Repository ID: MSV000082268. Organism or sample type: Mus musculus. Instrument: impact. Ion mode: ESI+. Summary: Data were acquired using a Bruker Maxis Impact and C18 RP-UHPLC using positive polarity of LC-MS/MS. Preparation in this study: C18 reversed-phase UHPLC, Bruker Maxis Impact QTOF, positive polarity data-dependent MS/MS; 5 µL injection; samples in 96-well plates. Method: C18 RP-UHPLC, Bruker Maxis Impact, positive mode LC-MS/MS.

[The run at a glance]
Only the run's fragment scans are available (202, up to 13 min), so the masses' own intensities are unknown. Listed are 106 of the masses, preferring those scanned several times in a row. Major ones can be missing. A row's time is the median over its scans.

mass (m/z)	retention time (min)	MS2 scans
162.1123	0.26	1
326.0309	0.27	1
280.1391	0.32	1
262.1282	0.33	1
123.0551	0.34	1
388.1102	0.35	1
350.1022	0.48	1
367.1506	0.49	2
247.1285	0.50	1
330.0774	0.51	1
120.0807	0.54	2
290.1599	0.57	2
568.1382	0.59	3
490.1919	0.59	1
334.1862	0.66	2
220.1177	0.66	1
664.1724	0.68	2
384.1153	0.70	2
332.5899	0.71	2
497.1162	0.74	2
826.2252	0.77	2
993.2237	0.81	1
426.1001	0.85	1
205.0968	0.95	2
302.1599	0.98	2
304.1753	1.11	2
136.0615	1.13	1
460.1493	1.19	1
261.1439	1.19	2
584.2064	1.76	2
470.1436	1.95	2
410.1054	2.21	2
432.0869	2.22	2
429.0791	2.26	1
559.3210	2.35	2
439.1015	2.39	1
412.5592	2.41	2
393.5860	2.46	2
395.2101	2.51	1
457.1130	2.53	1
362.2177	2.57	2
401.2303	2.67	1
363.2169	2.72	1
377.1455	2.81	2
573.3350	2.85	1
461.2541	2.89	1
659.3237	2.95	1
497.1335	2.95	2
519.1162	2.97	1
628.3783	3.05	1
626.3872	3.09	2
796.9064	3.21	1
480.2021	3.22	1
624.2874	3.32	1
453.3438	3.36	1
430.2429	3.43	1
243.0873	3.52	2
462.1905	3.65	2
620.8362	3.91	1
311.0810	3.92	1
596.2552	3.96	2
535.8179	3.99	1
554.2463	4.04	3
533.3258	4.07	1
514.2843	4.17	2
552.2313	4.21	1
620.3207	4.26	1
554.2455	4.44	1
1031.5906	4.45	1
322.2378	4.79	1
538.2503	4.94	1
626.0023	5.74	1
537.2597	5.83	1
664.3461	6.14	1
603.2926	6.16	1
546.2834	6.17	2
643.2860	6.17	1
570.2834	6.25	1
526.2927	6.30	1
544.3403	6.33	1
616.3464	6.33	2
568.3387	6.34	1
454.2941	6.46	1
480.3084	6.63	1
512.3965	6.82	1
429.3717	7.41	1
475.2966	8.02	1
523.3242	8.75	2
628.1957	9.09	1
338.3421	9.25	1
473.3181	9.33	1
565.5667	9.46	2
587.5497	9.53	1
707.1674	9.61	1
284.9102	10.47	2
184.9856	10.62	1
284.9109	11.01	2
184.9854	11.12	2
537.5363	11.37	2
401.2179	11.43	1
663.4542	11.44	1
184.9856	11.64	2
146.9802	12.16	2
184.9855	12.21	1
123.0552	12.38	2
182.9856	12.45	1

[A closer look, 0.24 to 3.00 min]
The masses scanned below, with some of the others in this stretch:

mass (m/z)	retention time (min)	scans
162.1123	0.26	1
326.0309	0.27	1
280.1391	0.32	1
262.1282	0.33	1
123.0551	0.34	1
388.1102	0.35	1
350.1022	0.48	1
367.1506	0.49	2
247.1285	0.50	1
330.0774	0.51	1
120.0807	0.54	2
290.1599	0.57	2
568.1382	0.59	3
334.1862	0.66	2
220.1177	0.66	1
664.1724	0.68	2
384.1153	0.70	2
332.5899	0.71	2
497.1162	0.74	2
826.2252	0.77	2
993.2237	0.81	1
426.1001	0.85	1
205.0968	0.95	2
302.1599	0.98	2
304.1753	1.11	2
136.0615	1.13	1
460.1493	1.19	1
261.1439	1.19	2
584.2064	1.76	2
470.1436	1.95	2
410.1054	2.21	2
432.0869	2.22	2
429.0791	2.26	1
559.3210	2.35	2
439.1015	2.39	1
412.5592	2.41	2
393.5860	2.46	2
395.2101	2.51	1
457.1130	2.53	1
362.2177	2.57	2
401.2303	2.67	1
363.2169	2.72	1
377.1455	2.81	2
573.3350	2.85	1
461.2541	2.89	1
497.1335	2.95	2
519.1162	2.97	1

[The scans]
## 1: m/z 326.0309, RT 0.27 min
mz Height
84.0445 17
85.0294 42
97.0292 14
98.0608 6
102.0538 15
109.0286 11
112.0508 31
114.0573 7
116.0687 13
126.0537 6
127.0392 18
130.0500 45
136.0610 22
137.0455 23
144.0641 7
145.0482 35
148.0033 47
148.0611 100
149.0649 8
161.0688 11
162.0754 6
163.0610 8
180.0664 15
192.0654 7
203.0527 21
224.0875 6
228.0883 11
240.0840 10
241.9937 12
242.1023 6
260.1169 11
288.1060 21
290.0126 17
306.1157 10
Small ions: 137.0455 C5H5N4O+, 130.0500 C5H8NO3+, 109.0286 C6H5O2+, 84.0445 C4H6NO+. Commonly read as 84.0445 (glutamate or glutamine fragment), though other structures fit.

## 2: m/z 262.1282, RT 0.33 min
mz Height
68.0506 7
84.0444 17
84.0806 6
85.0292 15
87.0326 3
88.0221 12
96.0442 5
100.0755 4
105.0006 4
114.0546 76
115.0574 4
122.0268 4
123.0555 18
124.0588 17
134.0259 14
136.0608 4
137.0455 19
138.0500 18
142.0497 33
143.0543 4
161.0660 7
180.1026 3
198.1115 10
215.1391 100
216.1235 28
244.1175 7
Best ion formula, uncertain: C11H20NO6+.

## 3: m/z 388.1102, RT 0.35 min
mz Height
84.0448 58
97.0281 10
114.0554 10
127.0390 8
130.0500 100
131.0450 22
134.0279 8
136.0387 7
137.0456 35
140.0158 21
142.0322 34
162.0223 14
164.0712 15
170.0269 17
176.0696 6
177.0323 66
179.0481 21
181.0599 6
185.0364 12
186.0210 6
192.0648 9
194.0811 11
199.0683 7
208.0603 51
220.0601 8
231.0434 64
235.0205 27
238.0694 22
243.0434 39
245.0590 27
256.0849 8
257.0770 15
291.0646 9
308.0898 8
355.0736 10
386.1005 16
Small ions: 137.0456 C5H5N4O+, 130.0500 C5H8NO3+, 127.0390 C6H7O3+, 114.0554 C5H8NO2+, 97.0281 C5H5O2+, 84.0448 C4H6NO+. Commonly read as 84.0448 (glutamate or glutamine fragment), though other structures fit.

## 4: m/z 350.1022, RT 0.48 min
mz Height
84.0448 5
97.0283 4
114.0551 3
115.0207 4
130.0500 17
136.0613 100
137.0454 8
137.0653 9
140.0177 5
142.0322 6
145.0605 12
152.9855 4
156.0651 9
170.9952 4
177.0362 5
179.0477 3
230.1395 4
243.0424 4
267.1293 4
Small ions: 145.0605 C5H9N2O3+, 130.0500 C5H8NO3+, 84.0448 C4H6NO+.

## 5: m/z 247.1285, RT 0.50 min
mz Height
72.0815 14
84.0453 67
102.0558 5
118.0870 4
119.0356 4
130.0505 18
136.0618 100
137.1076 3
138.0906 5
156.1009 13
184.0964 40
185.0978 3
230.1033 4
Ion C10H19N2O5+, likely [M+H]+ of C10H18N2O5; structure open. Class: Carboxylic acids and derivatives. A better scan would help confirm this.
Peak formulas, by exact mass:
- m/z 184.0964 C9H14NO3+ (loss of CH5NO2)
- m/z 156.1009 C8H14NO2+ (loss of C2H5NO3)
- m/z 138.0906 C8H12NO+ (loss of C2H7NO4)
- m/z 130.0505 C5H8NO3+ (loss of C5H11NO2)
- m/z 118.0870 C5H12NO2+ (loss of C5H7NO3)
- m/z 102.0558 C4H8NO2+ (loss of C6H11NO3)
- m/z 84.0453 C4H6NO+ (loss of C6H13NO4)
- m/z 72.0815 C4H10N+ (loss of C6H9NO5)
Structure candidates for C10H18N2O5 [M+H]+, most likely first:
- 0.40 gamma-glutamylvaline, CC(C)C(NC(=O)CCC(N)C(=O)O)C(=O)O
- 0.05 2-amino-5-[[(1S)-1-carboxybutyl]amino]-5-oxopentanoic acid, CCCC(NC(=O)CCC(N)C(=O)O)C(=O)O
- 0.55 something else

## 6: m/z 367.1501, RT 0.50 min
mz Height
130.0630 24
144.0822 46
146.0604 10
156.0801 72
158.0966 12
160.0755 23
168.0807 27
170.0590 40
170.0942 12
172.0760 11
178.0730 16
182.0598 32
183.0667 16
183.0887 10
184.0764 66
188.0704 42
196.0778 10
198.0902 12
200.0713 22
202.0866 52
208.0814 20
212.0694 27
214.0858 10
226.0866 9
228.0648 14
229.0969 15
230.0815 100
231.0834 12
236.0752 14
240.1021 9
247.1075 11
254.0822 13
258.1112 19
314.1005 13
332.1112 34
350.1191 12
The ion at 184.0764 would be the monomer if this is a proton-bound dimer. Small ions: 158.0966 C11H12N+, 156.0801 C11H10N+.

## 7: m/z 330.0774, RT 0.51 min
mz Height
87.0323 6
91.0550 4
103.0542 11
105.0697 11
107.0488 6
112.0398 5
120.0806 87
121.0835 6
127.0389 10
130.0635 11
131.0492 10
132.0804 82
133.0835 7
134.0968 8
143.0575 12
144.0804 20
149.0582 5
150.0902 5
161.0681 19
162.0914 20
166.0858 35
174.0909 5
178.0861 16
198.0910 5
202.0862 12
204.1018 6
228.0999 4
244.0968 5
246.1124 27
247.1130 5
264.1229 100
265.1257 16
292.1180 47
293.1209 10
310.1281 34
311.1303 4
Small ions: 144.0804 C10H10N+, 134.0968 C9H12N+, 132.0804 C9H10N+, 127.0389 C6H7O3+, 120.0806 C8H10N+, 107.0488 C7H7O+, 105.0697 C8H9+, 103.0542 C8H7+. Commonly read as 120.0806 (phenylalanine immonium), though other structures fit.

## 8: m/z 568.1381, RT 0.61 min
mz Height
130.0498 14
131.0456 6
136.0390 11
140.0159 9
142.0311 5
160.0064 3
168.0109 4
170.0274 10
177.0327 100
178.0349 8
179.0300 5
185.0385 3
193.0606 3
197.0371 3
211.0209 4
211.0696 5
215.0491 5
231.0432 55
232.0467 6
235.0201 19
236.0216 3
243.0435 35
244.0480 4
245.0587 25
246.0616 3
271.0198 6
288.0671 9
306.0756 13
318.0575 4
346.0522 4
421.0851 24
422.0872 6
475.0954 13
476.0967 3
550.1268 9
Small ions: 130.0498 C5H8NO3+. Candidate ion formulas, none certain: C27H26N3O9S+ 0.15.

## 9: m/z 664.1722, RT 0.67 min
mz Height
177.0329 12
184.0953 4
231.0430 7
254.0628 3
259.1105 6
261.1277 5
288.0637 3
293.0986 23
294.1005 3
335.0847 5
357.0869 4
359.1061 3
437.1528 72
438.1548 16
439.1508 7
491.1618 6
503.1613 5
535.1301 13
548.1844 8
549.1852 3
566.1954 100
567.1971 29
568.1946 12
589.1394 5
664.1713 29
Mass differences fit H3PO4 to 566.1954, C5H7NO3 to 535.1301.

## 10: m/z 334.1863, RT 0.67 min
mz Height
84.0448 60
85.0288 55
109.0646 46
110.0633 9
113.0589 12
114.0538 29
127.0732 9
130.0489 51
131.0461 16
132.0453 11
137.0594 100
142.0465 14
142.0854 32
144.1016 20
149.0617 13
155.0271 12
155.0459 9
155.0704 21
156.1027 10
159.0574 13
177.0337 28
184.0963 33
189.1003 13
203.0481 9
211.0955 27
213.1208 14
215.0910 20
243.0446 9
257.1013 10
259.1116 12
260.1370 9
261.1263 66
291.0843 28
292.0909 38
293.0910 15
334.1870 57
Probably CAR 8:1;O3, C15H27NO7, as [M+H]+.
Peak formulas, by exact mass:
- m/z 334.1870 C15H28NO7+ precursor
- m/z 257.1013 C12H17O6+
- m/z 215.0910 C10H15O5+ (loss of C5H13NO2)
- m/z 184.0963 C9H14NO3+ (loss of C6H14O4)
- m/z 156.1027 C8H14NO2+ (loss of C7H14O5)
- m/z 155.0704 C8H11O3+ (loss of C7H17NO4)
- m/z 144.1016 C7H14NO2+ (loss of C8H14O5)
- m/z 142.0854 C7H12NO2+ (loss of C8H16O5)
- m/z 137.0594 C8H9O2+
- m/z 132.0453 C8H6NO+
- m/z 130.0489 C5H8NO3+
- m/z 113.0589 C6H9O2+
- m/z 109.0646 C7H9O+
- m/z 85.0288 C4H5O2+
- m/z 84.0448 C4H6NO+

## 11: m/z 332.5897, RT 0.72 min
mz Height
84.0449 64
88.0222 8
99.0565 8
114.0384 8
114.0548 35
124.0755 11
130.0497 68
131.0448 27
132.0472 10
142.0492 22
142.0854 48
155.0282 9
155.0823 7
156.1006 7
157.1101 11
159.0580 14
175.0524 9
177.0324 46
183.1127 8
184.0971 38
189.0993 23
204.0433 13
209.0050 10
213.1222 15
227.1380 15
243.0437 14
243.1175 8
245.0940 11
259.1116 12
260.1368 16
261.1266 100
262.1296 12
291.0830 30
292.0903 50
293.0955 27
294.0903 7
Small ions: 130.0497 C5H8NO3+, 124.0755 C7H10NO+, 114.0548 C5H8NO2+, 84.0449 C4H6NO+. Commonly read as 84.0449 (glutamate or glutamine fragment), though other structures fit.

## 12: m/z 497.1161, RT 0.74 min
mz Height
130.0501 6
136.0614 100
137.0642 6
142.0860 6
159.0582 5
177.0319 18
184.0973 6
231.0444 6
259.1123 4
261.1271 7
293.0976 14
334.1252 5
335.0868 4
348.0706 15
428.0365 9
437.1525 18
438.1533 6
Small ions: 142.0860 C7H12NO2+, 130.0501 C5H8NO3+.

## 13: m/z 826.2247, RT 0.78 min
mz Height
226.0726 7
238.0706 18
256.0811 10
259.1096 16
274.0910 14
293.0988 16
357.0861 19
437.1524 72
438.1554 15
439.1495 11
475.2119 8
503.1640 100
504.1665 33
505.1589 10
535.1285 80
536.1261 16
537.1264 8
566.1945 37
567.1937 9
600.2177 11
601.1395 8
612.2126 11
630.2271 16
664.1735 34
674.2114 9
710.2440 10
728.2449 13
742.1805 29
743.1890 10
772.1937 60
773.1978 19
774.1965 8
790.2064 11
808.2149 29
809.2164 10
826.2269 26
Mass differences fit H2O to 808.2149, 3 H2O to 772.1937, C6H10O5 to 664.1735.

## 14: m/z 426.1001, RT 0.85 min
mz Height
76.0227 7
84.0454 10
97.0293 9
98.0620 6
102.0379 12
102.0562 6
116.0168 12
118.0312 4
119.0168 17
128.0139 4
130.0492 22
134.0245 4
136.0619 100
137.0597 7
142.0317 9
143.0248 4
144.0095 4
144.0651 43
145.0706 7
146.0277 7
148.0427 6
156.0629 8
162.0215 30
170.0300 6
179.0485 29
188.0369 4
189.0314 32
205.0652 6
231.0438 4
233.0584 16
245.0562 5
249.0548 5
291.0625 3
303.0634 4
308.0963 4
Small ions: 144.0651 C6H10NO3+, 136.0619 C5H6N5+, 130.0492 C5H8NO3+. Commonly read as 136.0619 (protonated adenine), though other structures fit.

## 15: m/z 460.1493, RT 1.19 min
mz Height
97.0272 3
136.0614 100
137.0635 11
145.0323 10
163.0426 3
No annotation.

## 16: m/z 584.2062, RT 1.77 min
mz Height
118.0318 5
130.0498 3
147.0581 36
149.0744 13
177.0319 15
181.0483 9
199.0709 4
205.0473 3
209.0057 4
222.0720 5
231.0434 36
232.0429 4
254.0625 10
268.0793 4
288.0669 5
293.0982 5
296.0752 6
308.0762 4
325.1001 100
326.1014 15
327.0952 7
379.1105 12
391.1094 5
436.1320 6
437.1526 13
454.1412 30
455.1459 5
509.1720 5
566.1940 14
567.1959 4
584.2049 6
Best ion formula, uncertain: C21H38N5O10S2+.
Peak formulas, by exact mass:
- m/z 584.2049 C21H38N5O10S2+ precursor
- m/z 566.1940 C21H36N5O9S2+ (loss of H2O)
- m/z 509.1720 C19H33N4O8S2+ (loss of C2H5NO2)
- m/z 454.1412 C15H28N5O7S2+ (loss of C6H10O3)
- m/z 327.0952 C13H19N4O2S2+
- m/z 199.0709 C8H11N2O4+
- m/z 149.0744 C5H13N2OS+
- m/z 147.0581 C5H11N2OS+
- m/z 118.0318 C4H8NOS+

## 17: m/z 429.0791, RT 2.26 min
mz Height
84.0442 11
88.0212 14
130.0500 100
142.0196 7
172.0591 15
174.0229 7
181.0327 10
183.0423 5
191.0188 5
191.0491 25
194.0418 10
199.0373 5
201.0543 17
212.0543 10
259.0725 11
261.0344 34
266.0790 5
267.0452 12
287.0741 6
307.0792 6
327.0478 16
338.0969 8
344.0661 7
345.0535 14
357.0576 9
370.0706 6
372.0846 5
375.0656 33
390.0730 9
Small ions: 130.0500 C5H8NO3+, 84.0442 C4H6NO+.

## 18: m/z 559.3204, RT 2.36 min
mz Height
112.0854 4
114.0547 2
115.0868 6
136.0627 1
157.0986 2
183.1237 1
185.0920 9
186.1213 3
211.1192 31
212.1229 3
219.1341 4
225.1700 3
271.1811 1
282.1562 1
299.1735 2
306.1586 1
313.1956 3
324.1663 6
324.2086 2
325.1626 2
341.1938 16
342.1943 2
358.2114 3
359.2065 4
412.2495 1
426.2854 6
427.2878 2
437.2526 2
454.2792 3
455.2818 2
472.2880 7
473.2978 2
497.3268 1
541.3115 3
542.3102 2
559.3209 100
Ion C23H43N8O8+, likely [M+H]+ of C23H42N8O8; structure open.
Peak formulas, by exact mass:
- m/z 559.3209 C23H43N8O8+ precursor
- m/z 472.2880 C20H38N7O6+ (loss of C3H5NO2)
- m/z 426.2854 C22H34N8O+•
- m/z 412.2495 C14H34N7O7+ (loss of C9H9NO)
- m/z 358.2114 C20H28N3O3+
- m/z 341.1938 C14H25N6O4+
- m/z 325.1626 C13H21N6O4+
- m/z 299.1735 C14H19N8+
- m/z 282.1562 C12H20N5O3+
- m/z 271.1811 C17H23N2O+
- m/z 225.1700 C11H21N4O+
- m/z 219.1341 C9H19N2O4+
- m/z 211.1192 C9H15N4O2+
- m/z 185.0920 C8H13N2O3+
- m/z 183.1237 C8H15N4O+
- m/z 115.0868 C5H11N2O+
- m/z 114.0547 C5H8NO2+

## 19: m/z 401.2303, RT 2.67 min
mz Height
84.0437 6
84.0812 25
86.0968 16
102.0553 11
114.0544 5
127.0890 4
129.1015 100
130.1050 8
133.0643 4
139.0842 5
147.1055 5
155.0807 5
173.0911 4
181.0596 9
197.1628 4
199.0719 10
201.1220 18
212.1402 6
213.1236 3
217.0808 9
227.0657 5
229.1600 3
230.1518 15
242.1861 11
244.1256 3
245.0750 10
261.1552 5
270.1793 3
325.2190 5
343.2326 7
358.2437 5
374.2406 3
Small ions: 114.0544 C5H8NO2+, 102.0553 C4H8NO2+, 86.0968 C5H12N+, 84.0812 C5H10N+, 84.0437 C4H6NO+. Commonly read as 86.0968 (leucine or isoleucine immonium), 84.0812 (lysine or pipecolate immonium), though other structures fit.

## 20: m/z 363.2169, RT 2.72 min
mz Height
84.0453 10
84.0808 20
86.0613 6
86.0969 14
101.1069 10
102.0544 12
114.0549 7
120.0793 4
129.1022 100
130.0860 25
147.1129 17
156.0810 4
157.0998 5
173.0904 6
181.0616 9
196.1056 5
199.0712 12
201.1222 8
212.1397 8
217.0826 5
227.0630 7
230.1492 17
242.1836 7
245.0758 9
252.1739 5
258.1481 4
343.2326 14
Small ions: 147.1129 C6H15N2O2+, 130.0860 C6H12NO2+, 129.1022 C6H13N2O+, 114.0549 C5H8NO2+, 102.0544 C4H8NO2+, 101.1069 C5H13N2+, 86.0969 C5H12N+, 84.0808 C5H10N+. Commonly read as 84.0808 (lysine or pipecolate immonium), though other structures fit.

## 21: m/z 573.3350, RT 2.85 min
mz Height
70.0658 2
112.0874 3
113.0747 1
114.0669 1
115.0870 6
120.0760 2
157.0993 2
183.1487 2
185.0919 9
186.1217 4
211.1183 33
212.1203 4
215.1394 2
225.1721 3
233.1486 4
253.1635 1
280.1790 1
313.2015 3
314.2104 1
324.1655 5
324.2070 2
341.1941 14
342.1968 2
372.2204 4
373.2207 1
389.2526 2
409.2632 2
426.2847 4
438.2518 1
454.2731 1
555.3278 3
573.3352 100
Ion C24H45N8O8+, likely [M+H]+ of C24H44N8O8; structure open.
Peak formulas, by exact mass:
- m/z 573.3352 C24H45N8O8+ precursor
- m/z 372.2204 C11H30N7O7+
- m/z 341.1941 C14H25N6O4+
- m/z 233.1486 C10H21N2O4+
- m/z 215.1394 C10H19N2O3+
- m/z 185.0919 C8H13N2O3+
- m/z 183.1487 C10H19N2O+
- m/z 120.0760 C3H10N3O2+
- m/z 115.0870 C5H11N2O+
- m/z 112.0874 C5H10N3+
- m/z 70.0658 C4H8N+

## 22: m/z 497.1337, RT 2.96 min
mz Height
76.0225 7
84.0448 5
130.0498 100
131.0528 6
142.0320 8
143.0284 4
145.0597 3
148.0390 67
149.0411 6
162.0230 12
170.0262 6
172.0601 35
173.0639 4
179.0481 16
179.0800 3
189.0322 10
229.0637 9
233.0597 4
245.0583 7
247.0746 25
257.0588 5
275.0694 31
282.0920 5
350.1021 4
Ion C20H25N4O9S+, likely [M+H]+ of C20H24N4O9S; structure open. Class: Carboxylic acids and derivatives.
Peak formulas, by exact mass:
- m/z 229.0637 C9H13N2O3S+
- m/z 172.0601 C7H10NO4+
- m/z 170.0262 C7H8NO2S+
- m/z 148.0390 C8H6NO2+
- m/z 142.0320 C6H8NOS+
- m/z 130.0498 C5H8NO3+
- m/z 84.0448 C4H6NO+
Structure candidates for C20H24N4O9S [M+H]+, most likely first:
- 0.10 CC(=O)NC(CCC(=O)NC(CSC(=O)c1ccccc1NC=O)C(=O)NCC(=O)O)C(=O)O (in silico)
- 0.90 something else

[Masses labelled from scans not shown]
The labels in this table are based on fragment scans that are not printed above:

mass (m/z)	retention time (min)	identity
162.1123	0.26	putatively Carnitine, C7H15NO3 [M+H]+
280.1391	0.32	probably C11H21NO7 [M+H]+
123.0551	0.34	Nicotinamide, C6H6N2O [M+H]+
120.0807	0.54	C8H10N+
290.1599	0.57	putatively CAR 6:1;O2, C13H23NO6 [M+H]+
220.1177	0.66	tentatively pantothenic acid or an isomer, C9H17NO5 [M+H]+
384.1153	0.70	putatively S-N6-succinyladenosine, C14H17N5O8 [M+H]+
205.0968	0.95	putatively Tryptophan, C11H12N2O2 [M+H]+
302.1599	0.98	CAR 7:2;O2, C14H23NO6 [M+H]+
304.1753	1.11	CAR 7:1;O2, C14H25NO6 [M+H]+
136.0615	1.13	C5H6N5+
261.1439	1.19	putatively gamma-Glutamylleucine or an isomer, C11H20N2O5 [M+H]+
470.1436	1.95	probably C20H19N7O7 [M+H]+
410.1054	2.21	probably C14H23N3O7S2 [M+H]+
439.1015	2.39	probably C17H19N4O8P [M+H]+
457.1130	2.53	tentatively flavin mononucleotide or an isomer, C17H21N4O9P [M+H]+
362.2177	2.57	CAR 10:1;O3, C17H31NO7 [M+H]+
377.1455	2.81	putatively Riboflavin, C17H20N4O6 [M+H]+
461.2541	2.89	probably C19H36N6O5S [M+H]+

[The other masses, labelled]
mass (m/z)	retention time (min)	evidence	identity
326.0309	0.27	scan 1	no label
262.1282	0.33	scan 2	tentatively C11H20NO6+
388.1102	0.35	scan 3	no label
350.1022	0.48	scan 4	no label
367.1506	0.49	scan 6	no label
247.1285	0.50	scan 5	probably C10H18N2O5 [M+H]+
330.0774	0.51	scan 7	no label
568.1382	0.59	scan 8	no label
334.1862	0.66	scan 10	likely CAR 8:1;O3, C15H27NO7 [M+H]+
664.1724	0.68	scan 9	no label
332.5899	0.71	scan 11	no label
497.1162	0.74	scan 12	no label
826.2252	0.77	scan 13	no label
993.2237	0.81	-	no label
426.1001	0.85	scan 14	no label
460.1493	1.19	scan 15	no label
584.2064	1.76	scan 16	tentatively C21H38N5O10S2+
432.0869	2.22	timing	probably [M+Na]+ of the molecule that gives 410.1054 (C14H23N3O7S2)
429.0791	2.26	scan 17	no label
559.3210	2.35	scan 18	probably C23H42N8O8 [M+H]+
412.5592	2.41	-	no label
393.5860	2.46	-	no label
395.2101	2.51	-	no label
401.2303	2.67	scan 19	no label
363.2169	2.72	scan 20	no label
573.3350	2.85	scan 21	probably C24H44N8O8 [M+H]+
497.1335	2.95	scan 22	probably C20H24N4O9S [M+H]+
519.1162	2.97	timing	probably [M+Na]+ of the molecule that gives 497.1335 (C20H24N4O9S)

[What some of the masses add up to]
- At 2.21 min, 2 masses probably come from one molecule, C14H23N3O7S2: 410.1054 [M+H]+ and 432.0869 [M+Na]+.
- At 2.95 min, 2 masses probably come from one molecule, C20H24N4O9S: 497.1335 [M+H]+ and 519.1162 [M+Na]+.